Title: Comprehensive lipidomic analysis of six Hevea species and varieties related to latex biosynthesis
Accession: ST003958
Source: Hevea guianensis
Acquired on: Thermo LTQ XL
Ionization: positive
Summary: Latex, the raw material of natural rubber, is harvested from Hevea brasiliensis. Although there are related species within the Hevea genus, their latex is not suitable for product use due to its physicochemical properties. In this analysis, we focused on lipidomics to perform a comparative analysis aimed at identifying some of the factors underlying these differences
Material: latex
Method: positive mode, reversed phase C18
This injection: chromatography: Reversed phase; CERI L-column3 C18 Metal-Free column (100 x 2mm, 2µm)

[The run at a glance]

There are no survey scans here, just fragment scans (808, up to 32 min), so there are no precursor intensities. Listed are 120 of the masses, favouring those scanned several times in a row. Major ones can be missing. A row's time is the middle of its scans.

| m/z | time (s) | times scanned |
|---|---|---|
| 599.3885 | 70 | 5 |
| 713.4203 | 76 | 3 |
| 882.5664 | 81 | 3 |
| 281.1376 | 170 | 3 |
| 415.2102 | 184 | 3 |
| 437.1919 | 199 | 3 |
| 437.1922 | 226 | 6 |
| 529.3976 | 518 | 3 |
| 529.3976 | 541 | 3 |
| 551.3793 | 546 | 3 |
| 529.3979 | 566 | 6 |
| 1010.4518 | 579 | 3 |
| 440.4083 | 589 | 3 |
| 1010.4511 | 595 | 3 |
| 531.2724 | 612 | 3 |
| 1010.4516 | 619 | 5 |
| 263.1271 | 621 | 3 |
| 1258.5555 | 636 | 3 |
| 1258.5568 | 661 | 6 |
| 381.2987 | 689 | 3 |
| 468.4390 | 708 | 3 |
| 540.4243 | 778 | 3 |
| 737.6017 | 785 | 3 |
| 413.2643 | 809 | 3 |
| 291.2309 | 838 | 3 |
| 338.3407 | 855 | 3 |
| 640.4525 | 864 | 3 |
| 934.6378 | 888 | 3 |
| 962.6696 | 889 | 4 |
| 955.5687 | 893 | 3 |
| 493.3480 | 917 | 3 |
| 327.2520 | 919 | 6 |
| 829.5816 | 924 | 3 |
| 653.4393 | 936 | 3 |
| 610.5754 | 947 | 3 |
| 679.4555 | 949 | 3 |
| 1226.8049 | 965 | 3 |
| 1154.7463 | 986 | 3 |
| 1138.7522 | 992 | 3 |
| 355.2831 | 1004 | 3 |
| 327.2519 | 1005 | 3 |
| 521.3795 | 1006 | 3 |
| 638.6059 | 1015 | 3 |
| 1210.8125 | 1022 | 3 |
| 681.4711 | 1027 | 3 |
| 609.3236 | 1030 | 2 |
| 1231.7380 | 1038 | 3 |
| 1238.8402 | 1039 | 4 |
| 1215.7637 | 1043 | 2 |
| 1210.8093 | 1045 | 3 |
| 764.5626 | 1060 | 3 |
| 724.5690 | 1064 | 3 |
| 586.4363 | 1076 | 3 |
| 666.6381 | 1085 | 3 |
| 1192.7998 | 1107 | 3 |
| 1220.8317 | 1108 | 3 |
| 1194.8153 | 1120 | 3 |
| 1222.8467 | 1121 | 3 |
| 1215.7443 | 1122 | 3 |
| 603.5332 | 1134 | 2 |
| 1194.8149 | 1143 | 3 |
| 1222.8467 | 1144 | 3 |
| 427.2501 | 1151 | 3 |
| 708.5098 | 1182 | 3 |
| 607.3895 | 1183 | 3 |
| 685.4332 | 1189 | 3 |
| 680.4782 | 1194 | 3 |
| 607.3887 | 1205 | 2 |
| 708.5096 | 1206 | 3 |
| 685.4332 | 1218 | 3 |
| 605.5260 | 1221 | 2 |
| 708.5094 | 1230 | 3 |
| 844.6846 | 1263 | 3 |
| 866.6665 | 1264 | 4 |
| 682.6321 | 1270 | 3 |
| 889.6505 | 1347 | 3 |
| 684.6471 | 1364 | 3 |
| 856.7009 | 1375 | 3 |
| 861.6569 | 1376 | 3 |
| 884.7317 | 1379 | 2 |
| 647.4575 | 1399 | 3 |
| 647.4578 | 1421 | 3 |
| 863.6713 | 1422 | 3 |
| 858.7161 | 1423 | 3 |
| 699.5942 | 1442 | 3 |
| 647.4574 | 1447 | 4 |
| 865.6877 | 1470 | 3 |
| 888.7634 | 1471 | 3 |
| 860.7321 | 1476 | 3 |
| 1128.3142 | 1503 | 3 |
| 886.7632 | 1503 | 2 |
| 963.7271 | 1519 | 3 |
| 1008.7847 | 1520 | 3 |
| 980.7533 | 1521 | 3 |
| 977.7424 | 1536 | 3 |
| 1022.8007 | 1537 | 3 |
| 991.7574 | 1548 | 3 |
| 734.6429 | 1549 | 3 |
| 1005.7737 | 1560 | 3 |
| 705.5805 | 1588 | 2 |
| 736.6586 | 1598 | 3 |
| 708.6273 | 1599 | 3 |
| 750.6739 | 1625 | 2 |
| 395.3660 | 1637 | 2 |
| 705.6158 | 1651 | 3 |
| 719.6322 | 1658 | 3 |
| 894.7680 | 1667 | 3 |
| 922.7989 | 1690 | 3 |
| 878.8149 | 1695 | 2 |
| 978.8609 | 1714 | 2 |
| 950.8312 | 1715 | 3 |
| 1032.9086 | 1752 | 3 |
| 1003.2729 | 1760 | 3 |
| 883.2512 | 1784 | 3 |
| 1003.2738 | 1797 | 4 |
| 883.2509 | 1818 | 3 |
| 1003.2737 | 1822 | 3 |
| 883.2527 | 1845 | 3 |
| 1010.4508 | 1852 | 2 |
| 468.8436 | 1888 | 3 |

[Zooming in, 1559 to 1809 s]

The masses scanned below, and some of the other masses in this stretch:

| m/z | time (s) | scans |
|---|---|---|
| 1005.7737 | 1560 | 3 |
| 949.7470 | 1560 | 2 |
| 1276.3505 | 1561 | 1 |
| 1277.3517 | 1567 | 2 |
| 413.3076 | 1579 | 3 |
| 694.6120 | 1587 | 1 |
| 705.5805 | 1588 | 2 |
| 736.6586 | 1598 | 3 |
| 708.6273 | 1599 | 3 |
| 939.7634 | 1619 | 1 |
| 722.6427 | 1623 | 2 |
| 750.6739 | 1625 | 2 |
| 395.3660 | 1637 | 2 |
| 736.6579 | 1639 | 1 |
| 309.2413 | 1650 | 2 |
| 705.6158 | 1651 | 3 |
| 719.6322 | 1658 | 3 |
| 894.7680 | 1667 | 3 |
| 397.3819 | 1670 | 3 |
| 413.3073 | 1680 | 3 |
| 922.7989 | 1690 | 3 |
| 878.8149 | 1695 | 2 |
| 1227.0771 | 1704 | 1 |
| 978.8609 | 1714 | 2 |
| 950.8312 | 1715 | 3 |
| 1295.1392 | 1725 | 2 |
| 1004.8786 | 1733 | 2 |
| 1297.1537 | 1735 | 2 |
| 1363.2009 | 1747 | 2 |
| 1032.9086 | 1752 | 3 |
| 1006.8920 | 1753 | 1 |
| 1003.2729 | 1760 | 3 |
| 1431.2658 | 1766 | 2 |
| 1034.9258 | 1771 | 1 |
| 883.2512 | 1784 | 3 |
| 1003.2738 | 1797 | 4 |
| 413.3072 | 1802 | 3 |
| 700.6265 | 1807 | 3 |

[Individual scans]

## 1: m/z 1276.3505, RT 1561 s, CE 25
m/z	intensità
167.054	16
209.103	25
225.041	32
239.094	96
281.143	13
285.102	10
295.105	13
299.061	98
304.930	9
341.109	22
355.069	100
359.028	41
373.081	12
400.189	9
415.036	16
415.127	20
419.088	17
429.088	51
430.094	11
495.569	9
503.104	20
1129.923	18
Likely siloxane background ion.

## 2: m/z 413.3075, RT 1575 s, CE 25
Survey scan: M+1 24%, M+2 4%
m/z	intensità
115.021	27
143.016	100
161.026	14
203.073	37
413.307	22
Ion formula probably C24H45O3S+. May be an in-source fragment.

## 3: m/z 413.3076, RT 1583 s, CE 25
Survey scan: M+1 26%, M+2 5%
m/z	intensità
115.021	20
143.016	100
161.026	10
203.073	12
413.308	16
Ion formula probably C24H45O3S+. May be an in-source fragment.

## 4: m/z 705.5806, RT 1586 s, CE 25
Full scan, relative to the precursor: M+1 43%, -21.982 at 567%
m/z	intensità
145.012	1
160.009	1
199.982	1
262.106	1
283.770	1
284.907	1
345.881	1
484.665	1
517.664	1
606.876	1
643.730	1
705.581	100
Ion formula probably C42H82NaO4S+. This ion alone may not settle the call.

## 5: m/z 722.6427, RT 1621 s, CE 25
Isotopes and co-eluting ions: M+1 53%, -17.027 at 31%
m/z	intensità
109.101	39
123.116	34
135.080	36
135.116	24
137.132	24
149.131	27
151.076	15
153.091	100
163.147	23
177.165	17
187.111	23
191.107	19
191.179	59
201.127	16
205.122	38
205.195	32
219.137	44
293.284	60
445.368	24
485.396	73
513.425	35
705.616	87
Ion C48H84NO3+, likely [M+NH4]+ of C48H80O3; structure open.

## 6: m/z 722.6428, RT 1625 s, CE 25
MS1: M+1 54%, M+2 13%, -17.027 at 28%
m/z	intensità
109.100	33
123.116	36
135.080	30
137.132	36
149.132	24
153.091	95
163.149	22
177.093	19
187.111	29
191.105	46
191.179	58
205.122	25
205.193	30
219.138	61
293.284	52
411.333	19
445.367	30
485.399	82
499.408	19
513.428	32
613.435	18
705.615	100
Ion C48H84NO3+, likely [M+NH4]+ of C48H80O3; structure open.

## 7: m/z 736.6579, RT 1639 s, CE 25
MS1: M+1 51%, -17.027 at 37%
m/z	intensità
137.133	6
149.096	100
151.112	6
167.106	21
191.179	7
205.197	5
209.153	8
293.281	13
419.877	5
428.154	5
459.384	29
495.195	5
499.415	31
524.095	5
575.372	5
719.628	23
Mass differences fit NH3 to 719.628.

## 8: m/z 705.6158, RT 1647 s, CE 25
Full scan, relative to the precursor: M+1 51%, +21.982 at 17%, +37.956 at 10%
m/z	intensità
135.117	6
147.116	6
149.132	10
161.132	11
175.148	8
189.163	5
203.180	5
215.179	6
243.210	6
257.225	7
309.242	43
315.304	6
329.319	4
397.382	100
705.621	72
No confident match or formula.

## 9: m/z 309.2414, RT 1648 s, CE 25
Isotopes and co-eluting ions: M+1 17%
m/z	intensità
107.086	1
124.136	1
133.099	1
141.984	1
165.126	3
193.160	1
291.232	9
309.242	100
Ion formula probably C19H33O3+.

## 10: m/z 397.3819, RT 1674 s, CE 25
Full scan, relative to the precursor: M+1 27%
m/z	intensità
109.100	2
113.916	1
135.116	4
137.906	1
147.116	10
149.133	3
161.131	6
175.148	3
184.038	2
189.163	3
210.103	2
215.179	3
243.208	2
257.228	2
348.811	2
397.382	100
The ion is C29H49+. Class: Steroids and steroid derivatives.

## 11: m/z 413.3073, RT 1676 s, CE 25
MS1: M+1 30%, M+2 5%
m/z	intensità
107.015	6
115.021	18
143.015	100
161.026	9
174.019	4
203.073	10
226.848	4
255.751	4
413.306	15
Ion formula probably C24H45O3S+. May be an in-source fragment.

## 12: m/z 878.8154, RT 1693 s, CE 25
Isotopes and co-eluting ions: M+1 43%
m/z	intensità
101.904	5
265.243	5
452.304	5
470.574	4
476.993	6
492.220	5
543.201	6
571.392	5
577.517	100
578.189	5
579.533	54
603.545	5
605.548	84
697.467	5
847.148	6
Level 3: TG 52:1 | C55H104O6 | [M+NH4]+. Only the total of carbons and double bonds is known.

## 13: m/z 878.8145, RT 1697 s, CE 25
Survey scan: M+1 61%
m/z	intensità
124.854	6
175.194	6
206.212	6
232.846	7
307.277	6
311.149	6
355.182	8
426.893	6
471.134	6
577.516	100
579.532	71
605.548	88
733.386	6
Level 3: TG 52:1 | C55H104O6 | [M+NH4]+.

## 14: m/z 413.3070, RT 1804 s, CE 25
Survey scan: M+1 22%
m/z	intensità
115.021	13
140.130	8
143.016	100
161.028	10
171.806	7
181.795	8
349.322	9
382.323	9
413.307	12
Ion formula probably C24H45O3S+. May be an in-source fragment.

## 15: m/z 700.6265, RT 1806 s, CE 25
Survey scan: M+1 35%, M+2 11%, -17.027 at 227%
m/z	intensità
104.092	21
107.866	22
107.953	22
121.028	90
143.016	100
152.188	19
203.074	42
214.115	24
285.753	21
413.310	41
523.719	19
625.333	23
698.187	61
Ion formula probably C42H86NO4S+. This ion alone may not settle the call.

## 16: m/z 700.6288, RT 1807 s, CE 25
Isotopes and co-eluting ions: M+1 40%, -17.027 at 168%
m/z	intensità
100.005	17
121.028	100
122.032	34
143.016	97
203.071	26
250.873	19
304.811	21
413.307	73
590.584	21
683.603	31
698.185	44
Ion formula probably C42H86NO4S+. This ion alone may not settle the call.

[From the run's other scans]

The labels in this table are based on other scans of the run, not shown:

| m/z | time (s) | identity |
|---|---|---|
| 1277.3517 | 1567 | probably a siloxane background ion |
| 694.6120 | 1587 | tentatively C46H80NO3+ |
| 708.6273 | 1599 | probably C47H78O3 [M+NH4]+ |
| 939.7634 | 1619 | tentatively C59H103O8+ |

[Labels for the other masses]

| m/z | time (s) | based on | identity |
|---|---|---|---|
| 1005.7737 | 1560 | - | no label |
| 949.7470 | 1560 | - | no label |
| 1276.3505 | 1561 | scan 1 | probably a siloxane background ion |
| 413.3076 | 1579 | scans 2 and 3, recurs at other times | tentatively C24H45O3S+ (perhaps background, or a peak's tail) |
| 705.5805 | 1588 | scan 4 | tentatively C42H82NaO4S+ |
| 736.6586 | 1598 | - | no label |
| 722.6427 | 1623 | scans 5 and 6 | probably C48H80O3 [M+NH4]+ |
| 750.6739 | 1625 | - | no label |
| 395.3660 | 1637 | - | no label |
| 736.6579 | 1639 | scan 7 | no label |
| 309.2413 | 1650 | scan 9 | tentatively C19H33O3+ |
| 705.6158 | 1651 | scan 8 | no label |
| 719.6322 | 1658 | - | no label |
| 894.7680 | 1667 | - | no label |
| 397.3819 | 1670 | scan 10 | C29H49+ |
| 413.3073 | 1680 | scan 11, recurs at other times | tentatively C24H45O3S+ (perhaps background, or a peak's tail) |
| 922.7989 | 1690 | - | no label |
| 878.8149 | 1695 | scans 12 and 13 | TG 52:1, C55H104O6 [M+NH4]+ |
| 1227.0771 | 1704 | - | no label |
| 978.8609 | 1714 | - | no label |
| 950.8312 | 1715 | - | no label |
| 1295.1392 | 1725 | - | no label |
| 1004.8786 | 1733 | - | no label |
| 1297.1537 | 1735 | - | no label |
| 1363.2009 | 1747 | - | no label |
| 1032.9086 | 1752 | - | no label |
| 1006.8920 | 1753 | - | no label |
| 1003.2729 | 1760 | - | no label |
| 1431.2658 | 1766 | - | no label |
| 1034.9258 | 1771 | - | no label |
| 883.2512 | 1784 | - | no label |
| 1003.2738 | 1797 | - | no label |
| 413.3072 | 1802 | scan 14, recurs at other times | tentatively C24H45O3S+ (perhaps background, or a peak's tail) |
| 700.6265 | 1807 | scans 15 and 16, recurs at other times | tentatively C42H86NO4S+ (perhaps background, or a peak's tail) |